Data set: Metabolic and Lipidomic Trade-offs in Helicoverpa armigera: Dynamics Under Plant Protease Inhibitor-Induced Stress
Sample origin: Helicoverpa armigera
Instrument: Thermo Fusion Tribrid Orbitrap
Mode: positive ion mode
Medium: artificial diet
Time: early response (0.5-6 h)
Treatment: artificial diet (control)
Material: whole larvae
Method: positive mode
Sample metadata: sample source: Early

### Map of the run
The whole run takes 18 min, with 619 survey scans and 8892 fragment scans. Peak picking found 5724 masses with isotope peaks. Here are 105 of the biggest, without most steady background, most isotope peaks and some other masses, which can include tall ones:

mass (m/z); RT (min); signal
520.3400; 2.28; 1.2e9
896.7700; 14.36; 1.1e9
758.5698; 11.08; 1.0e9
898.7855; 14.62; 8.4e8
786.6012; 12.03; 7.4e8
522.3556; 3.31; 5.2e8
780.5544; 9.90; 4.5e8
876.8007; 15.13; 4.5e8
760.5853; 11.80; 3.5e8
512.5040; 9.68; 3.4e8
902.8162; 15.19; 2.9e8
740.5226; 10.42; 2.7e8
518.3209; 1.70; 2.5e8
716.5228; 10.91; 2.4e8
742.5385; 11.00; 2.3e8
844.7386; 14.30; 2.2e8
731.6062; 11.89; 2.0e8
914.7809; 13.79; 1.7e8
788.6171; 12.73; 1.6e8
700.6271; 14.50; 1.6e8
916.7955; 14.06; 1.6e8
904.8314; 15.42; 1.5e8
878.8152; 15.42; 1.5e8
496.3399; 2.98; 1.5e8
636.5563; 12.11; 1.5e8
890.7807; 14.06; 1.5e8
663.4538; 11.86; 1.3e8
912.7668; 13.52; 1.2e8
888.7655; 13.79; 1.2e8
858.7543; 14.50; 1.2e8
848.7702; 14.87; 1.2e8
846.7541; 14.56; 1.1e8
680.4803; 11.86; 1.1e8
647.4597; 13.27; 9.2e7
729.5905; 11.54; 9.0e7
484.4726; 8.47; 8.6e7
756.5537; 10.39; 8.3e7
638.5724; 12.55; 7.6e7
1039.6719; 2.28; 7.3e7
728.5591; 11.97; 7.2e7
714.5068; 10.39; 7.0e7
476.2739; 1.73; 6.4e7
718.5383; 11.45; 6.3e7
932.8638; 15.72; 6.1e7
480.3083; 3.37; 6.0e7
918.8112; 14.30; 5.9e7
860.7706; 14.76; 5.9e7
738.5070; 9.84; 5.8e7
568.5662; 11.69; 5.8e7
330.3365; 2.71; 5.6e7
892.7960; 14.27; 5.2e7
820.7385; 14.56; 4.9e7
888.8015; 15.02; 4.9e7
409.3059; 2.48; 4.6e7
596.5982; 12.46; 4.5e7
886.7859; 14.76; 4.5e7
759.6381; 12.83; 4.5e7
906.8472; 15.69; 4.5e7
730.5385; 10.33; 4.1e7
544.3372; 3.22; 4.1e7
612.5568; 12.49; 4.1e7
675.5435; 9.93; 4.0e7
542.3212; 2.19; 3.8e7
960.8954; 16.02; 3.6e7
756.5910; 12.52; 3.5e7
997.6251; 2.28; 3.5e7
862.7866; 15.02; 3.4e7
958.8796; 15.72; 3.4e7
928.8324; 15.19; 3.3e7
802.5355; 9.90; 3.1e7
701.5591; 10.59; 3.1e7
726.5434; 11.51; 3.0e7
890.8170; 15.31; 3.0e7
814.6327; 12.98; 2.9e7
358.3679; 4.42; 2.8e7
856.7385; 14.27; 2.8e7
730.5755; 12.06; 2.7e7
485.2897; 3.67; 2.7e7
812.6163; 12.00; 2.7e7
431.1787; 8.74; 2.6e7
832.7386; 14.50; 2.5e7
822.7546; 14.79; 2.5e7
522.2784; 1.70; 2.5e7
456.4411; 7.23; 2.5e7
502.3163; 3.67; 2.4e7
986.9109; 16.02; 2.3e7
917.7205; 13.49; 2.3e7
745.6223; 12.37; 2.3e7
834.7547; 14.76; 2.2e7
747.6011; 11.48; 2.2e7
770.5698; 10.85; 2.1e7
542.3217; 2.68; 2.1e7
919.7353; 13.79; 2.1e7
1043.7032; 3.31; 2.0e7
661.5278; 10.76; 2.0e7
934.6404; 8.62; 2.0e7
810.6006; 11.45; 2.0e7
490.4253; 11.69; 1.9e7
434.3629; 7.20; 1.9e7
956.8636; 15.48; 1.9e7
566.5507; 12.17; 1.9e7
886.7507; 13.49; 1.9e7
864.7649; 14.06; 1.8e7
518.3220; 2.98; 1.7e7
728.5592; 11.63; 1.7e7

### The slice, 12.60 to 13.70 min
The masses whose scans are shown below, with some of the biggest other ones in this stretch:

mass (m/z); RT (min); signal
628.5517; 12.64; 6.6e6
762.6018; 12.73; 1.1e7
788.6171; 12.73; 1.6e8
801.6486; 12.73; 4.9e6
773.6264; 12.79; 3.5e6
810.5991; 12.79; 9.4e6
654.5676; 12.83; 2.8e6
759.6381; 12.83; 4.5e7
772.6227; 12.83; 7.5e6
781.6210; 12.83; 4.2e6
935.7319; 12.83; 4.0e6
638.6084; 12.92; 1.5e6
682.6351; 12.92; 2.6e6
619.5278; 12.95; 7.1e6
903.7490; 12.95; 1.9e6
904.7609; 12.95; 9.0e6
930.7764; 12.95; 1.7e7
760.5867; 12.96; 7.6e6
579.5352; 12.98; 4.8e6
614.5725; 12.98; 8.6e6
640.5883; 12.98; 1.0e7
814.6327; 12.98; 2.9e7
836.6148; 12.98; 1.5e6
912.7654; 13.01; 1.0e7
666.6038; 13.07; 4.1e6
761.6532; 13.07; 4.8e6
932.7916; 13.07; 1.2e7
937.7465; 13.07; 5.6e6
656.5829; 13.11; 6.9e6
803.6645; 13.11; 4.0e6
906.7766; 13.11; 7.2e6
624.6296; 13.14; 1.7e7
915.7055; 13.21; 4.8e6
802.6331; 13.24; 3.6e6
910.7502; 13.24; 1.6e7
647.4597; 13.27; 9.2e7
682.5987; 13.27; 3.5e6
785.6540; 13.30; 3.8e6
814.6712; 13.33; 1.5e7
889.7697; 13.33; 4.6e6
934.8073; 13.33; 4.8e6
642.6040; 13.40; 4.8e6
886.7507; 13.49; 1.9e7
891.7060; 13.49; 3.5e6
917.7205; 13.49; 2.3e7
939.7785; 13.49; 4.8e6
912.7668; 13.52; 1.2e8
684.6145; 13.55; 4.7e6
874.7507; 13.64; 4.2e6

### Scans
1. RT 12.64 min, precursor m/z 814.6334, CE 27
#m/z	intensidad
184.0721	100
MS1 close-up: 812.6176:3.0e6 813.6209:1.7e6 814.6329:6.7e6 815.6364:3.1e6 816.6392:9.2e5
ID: Ion C46H89NO8P+, likely [M+H]+ of C46H88NO8P; structure open.
Peak formulas, by exact mass:
- 184.0721 C5H15NO4P+

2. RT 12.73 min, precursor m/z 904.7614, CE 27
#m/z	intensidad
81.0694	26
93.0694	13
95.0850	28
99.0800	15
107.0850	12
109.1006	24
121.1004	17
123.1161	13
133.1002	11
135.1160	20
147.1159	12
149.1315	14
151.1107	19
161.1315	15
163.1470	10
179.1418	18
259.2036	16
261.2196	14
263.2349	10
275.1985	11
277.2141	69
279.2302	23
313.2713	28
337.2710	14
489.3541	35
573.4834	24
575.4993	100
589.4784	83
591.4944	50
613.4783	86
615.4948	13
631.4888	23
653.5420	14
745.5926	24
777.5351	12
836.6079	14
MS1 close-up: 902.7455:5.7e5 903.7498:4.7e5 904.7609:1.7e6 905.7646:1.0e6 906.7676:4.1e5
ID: Best ion formula, uncertain: C55H102NO8+.
Peak formulas, by exact mass:
- 745.5926 C46H81O7+
- 631.4888 C39H67O6+
- 615.4948 C39H67O5+
- 591.4944 C37H67O5+
- 589.4784 C37H65O5+
- 575.4993 C37H67O4+
- 573.4834 C37H65O4+
- 489.3541 C30H49O5+
- 337.2710 C21H37O3+
- 313.2713 C19H37O3+
- 279.2302 C18H31O2+
- 277.2141 C18H29O2+
- 275.1985 C18H27O2+
- 263.2349 C18H31O+
- 261.2196 C18H29O+
- 259.2036 C18H27O+
- 179.1418 C12H19O+
- 163.1470 C12H19+
- 161.1315 C12H17+
- 151.1107 C10H15O+
- 149.1315 C11H17+
- 147.1159 C11H15+
- 135.1160 C10H15+
- 133.1002 C10H13+
- 123.1161 C9H15+
- 121.1004 C9H13+
- 109.1006 C8H13+
- 107.0850 C8H11+
- 99.0800 C6H11O+
- 95.0850 C7H11+
- 93.0694 C7H9+
- 81.0694 C6H9+

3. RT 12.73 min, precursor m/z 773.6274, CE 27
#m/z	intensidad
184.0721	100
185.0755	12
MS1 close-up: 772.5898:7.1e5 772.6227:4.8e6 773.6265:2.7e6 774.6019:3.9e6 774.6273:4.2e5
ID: Probably PC O-36:2, C44H86NO7P, as [M+H]+. What was isolated is the M+1 isotope of that ion.

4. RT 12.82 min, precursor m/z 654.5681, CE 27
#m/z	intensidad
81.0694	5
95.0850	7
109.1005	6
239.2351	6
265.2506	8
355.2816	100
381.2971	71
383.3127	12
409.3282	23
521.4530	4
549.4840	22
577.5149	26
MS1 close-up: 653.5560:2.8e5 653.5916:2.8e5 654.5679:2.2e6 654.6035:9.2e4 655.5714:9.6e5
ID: Level 3: TG 36:1 | C39H72O6 | [M+NH4]+.
Peak formulas, by exact mass:
- 577.5149 C37H69O4+ (loss of C2H7NO2)
- 549.4840 C35H65O4+
- 521.4530 C33H61O4+
- 409.3282 C25H45O4+
- 383.3127 C23H43O4+
- 381.2971 C23H41O4+
- 355.2816 C21H39O4+
- 265.2506 C18H33O+
- 239.2351 C16H31O+
- 109.1005 C8H13+
- 95.0850 C7H11+
- 81.0694 C6H9+

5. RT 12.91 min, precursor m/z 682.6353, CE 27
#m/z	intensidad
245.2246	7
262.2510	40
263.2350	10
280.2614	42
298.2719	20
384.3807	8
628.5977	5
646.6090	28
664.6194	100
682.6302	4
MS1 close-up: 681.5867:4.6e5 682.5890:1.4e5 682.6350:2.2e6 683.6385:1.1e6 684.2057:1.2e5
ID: Ion C42H84NO5+, likely [M+H]+ of C42H83NO5; structure open.
Peak formulas, by exact mass:
- 682.6302 C42H84NO5+ precursor
- 664.6194 C42H82NO4+ (loss of H2O)
- 646.6090 C42H80NO3+ (loss of 2 H2O)
- 628.5977 C42H78NO2+ (loss of 3 H2O)
- 384.3807 C24H50NO2+
- 298.2719 C18H36NO2+
- 280.2614 C18H34NO+
- 263.2350 C18H31O+
- 262.2510 C18H32N+
- 245.2246 C18H29+

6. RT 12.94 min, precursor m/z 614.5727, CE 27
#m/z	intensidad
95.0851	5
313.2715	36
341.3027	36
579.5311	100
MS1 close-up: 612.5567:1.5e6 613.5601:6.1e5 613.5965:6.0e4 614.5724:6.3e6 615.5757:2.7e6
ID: [M+NH4]+ of DG 16:0_18:0, C37H72O5 (rule-based lipid annotation).
Peak formulas, by exact mass:
- 579.5311 C37H71O4+ (loss of H2O + NH3)
- 341.3027 C21H41O3+
- 313.2715 C19H37O3+
- 95.0851 C7H11+

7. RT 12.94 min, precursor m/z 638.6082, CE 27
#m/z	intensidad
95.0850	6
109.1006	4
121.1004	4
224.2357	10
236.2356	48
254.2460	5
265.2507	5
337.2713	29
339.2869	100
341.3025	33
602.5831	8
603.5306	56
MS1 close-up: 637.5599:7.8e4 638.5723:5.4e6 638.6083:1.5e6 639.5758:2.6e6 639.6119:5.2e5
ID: Composition C40H80NO4+; not identified further.
Peak formulas, by exact mass:
- 602.5831 C40H76NO2+ (loss of 2 H2O)
- 341.3025 C21H41O3+
- 339.2869 C21H39O3+
- 337.2713 C21H37O3+
- 265.2507 C18H33O+
- 254.2460 C16H32NO+
- 236.2356 C16H30N+
- 224.2357 C15H30N+
- 121.1004 C9H13+
- 109.1006 C8H13+
- 95.0850 C7H11+

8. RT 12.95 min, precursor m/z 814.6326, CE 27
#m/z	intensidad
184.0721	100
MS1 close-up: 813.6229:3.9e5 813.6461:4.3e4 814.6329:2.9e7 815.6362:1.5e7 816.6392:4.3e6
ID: Ion C46H89NO8P+, likely [M+H]+ of C46H88NO8P; structure open.
Peak formulas, by exact mass:
- 184.0721 C5H15NO4P+

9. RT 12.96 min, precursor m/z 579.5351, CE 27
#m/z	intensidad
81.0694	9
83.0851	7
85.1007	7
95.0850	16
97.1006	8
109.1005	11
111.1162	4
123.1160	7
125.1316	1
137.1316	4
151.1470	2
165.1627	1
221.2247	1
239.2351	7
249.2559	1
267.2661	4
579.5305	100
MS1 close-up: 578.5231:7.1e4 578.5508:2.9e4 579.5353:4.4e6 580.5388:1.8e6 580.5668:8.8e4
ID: Comes out with scan 6, and the two masses fit one molecule, C37H72O5, as [M+NH4]+ there and [M+H-H2O]+ here. That would make the ion C37H71O4+.
Peak formulas, by exact mass:
- 579.5305 C37H71O4+ precursor
- 267.2661 C18H35O+
- 249.2559 C18H33+
- 239.2351 C16H31O+
- 221.2247 C16H29+
- 165.1627 C12H21+
- 151.1470 C11H19+
- 137.1316 C10H17+
- 125.1316 C9H17+
- 123.1160 C9H15+
- 111.1162 C8H15+
- 109.1005 C8H13+
- 97.1006 C7H13+
- 95.0850 C7H11+
- 85.1007 C6H13+
- 83.0851 C6H11+
- 81.0694 C6H9+

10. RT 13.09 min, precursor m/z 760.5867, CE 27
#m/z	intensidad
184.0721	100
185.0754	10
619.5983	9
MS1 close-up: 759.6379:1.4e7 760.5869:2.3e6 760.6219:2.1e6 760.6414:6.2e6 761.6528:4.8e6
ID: Ion C42H83NO8P+, likely [M+H]+ of C42H82NO8P; structure open.
Peak formulas, by exact mass:
- 619.5983 C41H79O3+
- 184.0721 C5H15NO4P+

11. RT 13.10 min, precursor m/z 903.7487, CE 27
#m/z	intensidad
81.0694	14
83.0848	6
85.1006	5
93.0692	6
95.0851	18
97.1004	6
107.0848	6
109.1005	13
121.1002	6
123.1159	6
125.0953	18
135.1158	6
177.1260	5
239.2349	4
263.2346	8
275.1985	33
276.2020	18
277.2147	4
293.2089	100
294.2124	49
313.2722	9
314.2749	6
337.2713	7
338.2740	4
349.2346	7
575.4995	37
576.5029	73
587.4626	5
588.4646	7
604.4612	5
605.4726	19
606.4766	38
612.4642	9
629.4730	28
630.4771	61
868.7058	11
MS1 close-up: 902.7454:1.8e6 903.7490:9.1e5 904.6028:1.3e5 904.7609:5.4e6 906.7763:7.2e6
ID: Best ion formula, uncertain: C55H100NO8+.

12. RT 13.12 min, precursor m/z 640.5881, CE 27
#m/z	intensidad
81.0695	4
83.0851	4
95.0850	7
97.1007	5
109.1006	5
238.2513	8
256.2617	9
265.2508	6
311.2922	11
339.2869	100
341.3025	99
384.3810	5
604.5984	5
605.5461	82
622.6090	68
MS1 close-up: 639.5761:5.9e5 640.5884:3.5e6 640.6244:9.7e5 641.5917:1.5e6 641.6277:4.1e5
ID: The fragments point to diacylglycerol: DG 18:0_18:1, C39H74O5, [M+NH4]+.
Peak formulas, by exact mass:
- 605.5461 C39H73O4+ (loss of H2O + NH3)
- 384.3810 C24H50NO2+
- 341.3025 C21H41O3+
- 339.2869 C21H39O3+
- 311.2922 C20H39O2+
- 265.2508 C18H33O+
- 256.2617 C16H34NO+
- 238.2513 C16H32N+
- 109.1006 C8H13+
- 97.1007 C7H13+
- 95.0850 C7H11+
- 83.0851 C6H11+
- 81.0695 C6H9+

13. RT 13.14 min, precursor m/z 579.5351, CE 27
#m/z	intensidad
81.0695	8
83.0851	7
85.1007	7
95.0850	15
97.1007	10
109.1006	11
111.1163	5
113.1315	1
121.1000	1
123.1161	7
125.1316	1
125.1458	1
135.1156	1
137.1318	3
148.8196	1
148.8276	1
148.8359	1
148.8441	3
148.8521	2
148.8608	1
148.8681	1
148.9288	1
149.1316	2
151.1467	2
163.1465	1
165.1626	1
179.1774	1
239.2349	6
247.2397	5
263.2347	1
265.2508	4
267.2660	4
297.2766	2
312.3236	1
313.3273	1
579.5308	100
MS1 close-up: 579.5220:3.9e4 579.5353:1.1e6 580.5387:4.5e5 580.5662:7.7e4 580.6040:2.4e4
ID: This mass peaks at the same time as that of scan 6, and together they fit one molecule, C37H72O5, as [M+NH4]+ there and [M+H-H2O]+ here. That would make the ion C37H71O4+.
Peak formulas, by exact mass:
- 579.5308 C37H71O4+ precursor
- 297.2766 C19H37O2+
- 267.2660 C18H35O+
- 265.2508 C18H33O+
- 263.2347 C18H31O+
- 247.2397 C18H31+
- 239.2349 C16H31O+
- 179.1774 C13H23+
- 165.1626 C12H21+
- 163.1465 C12H19+
- 151.1467 C11H19+
- 149.1316 C11H17+
- 137.1318 C10H17+
- 135.1156 C10H15+
- 125.1316 C9H17+
- 123.1161 C9H15+
- 121.1000 C9H13+
- 113.1315 C8H17+
- 111.1163 C8H15+
- 109.1006 C8H13+
- 97.1007 C7H13+
- 95.0850 C7H11+
- 85.1007 C6H13+
- 83.0851 C6H11+
- 81.0695 C6H9+

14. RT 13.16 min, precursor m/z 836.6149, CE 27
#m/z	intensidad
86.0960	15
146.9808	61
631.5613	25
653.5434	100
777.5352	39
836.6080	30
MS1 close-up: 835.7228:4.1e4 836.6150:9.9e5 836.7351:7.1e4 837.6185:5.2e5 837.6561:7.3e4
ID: This mass peaks at the same time as that of scan 1, and the two masses fit one molecule, C46H88NO8P, as [M+H]+ there and [M+Na]+ here. Probably PC 38:2, C46H88NO8P, as [M+Na]+. Another ion of the same compound would help confirm this.
Peak formulas, by exact mass:
- 836.6080 C46H88NNaO8P+ precursor
- 777.5352 C43H79NaO8P+ (loss of C3H9N)
- 146.9808 C2H5NaO4P+
- 86.0960 C5H12N+

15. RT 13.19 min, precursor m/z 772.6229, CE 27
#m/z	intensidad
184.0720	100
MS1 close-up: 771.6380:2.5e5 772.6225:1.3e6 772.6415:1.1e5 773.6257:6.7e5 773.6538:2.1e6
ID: Level 3: PC O-36:2 | C44H86NO7P | [M+H]+.
Peak formulas, by exact mass:
- 184.0720 C5H15NO4P+

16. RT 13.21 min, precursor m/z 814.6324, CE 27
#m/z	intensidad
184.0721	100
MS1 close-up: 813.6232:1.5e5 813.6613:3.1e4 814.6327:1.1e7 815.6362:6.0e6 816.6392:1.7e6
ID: Comes out with scan 14, and together they fit one molecule, C46H88NO8P, as [M+Na]+ there and [M+H]+ here. That would make the ion C46H89NO8P+.
Peak formulas, by exact mass:
- 184.0721 C5H15NO4P+

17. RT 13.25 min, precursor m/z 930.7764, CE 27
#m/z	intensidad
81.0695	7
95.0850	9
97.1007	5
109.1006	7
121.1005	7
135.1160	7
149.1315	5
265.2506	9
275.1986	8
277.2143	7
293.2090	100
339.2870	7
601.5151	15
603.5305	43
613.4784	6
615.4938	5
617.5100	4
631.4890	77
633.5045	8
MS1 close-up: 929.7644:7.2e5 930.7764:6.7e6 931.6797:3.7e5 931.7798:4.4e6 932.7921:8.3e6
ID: Level 3: C57H100O8 | [M+NH4]+ | TG 54:5;O2 or isomer. Sum composition; the individual chains are not resolved.
Peak formulas, by exact mass:
- 631.4890 C39H67O6+
- 603.5305 C39H71O4+
- 601.5151 C39H69O4+
- 339.2870 C21H39O3+
- 293.2090 C18H29O3+
- 265.2506 C18H33O+

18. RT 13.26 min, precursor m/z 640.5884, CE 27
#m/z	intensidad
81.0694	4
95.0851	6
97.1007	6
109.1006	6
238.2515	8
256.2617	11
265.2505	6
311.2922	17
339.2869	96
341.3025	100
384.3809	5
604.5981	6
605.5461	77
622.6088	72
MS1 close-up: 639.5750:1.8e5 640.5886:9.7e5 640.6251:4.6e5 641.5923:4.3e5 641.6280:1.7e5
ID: Level 3: DG 18:0_18:1 | C39H74O5 | [M+NH4]+.
Peak formulas, by exact mass:
- 605.5461 C39H73O4+ (loss of H2O + NH3)
- 384.3809 C24H50NO2+
- 341.3025 C21H41O3+
- 339.2869 C21H39O3+
- 311.2922 C20H39O2+
- 265.2505 C18H33O+
- 256.2617 C16H34NO+
- 238.2515 C16H32N+
- 109.1006 C8H13+
- 97.1007 C7H13+
- 95.0851 C7H11+
- 81.0694 C6H9+

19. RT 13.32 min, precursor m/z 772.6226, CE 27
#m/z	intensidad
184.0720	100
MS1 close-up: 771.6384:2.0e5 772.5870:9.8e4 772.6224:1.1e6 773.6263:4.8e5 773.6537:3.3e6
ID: [M+H]+ of PC O-36:2, C44H86NO7P (rule-based lipid annotation). Only the total of carbons and double bonds is known.
Peak formulas, by exact mass:
- 184.0720 C5H15NO4P+

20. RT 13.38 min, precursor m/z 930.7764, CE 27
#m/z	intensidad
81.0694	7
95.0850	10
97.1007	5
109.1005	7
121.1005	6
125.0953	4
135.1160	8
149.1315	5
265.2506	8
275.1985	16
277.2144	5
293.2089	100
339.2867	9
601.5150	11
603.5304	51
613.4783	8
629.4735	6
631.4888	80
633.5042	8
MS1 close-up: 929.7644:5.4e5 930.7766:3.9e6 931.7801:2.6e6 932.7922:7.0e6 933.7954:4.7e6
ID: Level 3: C57H100O8 | [M+NH4]+ | TG 54:5;O2 or isomer. Sum composition; the individual chains are not resolved.
Peak formulas, by exact mass:
- 631.4888 C39H67O6+
- 603.5304 C39H71O4+
- 601.5150 C39H69O4+
- 339.2867 C21H39O3+
- 293.2089 C18H29O3+
- 265.2506 C18H33O+

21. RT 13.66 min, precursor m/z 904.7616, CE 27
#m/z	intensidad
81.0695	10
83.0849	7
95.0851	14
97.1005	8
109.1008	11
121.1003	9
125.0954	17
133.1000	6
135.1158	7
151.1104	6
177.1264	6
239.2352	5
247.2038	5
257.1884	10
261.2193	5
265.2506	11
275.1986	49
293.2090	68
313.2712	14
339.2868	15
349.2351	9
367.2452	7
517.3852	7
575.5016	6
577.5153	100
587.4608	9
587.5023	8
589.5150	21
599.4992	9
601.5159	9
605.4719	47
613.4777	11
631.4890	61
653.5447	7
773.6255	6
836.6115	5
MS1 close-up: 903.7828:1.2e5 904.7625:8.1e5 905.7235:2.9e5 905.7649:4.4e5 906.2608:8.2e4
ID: Best ion formula, uncertain: C55H102NO8+.
Peak formulas, by exact mass:
- 773.6255 C48H85O7+
- 631.4890 C39H67O6+
- 605.4719 C37H65O6+
- 601.5159 C39H69O4+
- 599.4992 C39H67O4+
- 589.5150 C38H69O4+
- 577.5153 C37H69O4+
- 575.5016 C37H67O4+
- 517.3852 C32H53O5+
- 367.2452 C21H35O5+
- 349.2351 C21H33O4+
- 339.2868 C21H39O3+
- 313.2712 C19H37O3+
- 293.2090 C18H29O3+
- 275.1986 C18H27O2+
- 265.2506 C18H33O+
- 261.2193 C18H29O+
- 257.1884 C18H25O+
- 247.2038 C17H27O+
- 239.2352 C16H31O+
- 177.1264 C12H17O+
- 151.1104 C10H15O+
- 135.1158 C10H15+
- 133.1000 C10H13+
- 125.0954 C8H13O+
- 121.1003 C9H13+
- 109.1008 C8H13+
- 97.1005 C7H13+
- 95.0851 C7H11+
- 83.0849 C6H11+
- 81.0695 C6H9+

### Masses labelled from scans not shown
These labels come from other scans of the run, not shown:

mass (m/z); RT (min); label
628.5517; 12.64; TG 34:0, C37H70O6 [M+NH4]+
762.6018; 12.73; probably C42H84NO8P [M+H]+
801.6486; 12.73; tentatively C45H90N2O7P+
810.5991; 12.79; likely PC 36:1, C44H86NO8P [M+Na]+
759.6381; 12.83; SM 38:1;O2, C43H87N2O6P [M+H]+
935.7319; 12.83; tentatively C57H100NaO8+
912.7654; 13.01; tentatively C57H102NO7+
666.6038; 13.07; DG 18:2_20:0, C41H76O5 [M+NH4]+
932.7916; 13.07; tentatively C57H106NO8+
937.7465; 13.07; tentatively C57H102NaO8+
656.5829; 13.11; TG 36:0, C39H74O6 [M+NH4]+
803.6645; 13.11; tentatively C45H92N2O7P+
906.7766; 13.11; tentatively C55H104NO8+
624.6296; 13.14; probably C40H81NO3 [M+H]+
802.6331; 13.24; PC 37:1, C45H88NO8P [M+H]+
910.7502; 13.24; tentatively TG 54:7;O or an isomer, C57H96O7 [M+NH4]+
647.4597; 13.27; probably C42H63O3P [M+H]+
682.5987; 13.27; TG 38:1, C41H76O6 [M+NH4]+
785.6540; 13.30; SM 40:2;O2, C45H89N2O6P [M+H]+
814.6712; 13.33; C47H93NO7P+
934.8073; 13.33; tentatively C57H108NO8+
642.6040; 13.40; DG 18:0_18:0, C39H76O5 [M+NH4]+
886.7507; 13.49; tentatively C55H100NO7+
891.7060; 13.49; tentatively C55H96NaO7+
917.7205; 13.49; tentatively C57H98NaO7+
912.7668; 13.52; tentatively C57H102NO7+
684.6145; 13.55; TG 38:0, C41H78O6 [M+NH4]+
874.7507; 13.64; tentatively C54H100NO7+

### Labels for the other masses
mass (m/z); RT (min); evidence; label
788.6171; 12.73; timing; probably [M+H]+ of the molecule that gives 810.5991 (likely PC 36:1)
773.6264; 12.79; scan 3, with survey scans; probably an isotope peak of 772.6227
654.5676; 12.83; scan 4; TG 36:1, C39H72O6 [M+NH4]+
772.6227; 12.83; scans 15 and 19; PC O-36:2, C44H86NO7P [M+H]+
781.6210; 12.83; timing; probably [M+Na]+ of the molecule that gives 759.6381 (SM 38:1;O2)
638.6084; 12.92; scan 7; C40H80NO4+
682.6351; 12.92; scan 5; probably C42H83NO5 [M+H]+
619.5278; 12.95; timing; probably [M+Na]+ of the molecule that gives 614.5725 (DG 16:0_18:0)
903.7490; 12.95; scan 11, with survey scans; probably an isotope peak of 902.7454
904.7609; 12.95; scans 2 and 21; tentatively C55H102NO8+
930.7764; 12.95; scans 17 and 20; tentatively TG 54:5;O2 or an isomer, C57H100O8 [M+NH4]+
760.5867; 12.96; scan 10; probably C42H82NO8P [M+H]+
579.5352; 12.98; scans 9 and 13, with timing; probably [M+H-H2O]+ of the molecule that gives 614.5725 (DG 16:0_18:0)
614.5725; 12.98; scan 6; DG 16:0_18:0, C37H72O5 [M+NH4]+
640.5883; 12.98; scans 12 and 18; DG 18:0_18:1, C39H74O5 [M+NH4]+
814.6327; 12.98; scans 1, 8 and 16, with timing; probably [M+H]+ of the molecule that gives 836.6148 (likely PC 38:2)
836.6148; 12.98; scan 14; likely PC 38:2, C46H88NO8P [M+Na]+
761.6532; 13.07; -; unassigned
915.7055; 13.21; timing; probably [M+Na]+ of the molecule that gives 910.7502 (tentatively TG 54:7;O or an isomer)
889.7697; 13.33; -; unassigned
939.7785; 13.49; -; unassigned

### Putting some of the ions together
- At 12.79 min, 2 masses probably come from one molecule, likely PC 36:1 (C44H86NO8P): 810.5991 [M+Na]+ and 788.6171 [M+H]+.
- At 12.83 min, 2 masses probably come from one molecule, SM 38:1;O2 (C43H87N2O6P): 759.6381 [M+H]+ and 781.6210 [M+Na]+.
- At 12.98 min, 3 masses probably come from one molecule, DG 16:0_18:0 (C37H72O5): 614.5725 [M+NH4]+, 619.5278 [M+Na]+ and 579.5352 [M+H-H2O]+.
- At 12.98 min, 2 masses probably come from one molecule, likely PC 38:2 (C46H88NO8P): 836.6148 [M+Na]+ and 814.6327 [M+H]+.
- At 13.24 min, 2 masses probably come from one molecule, tentatively TG 54:7;O or an isomer (C57H96O7): 910.7502 [M+NH4]+ and 915.7055 [M+Na]+.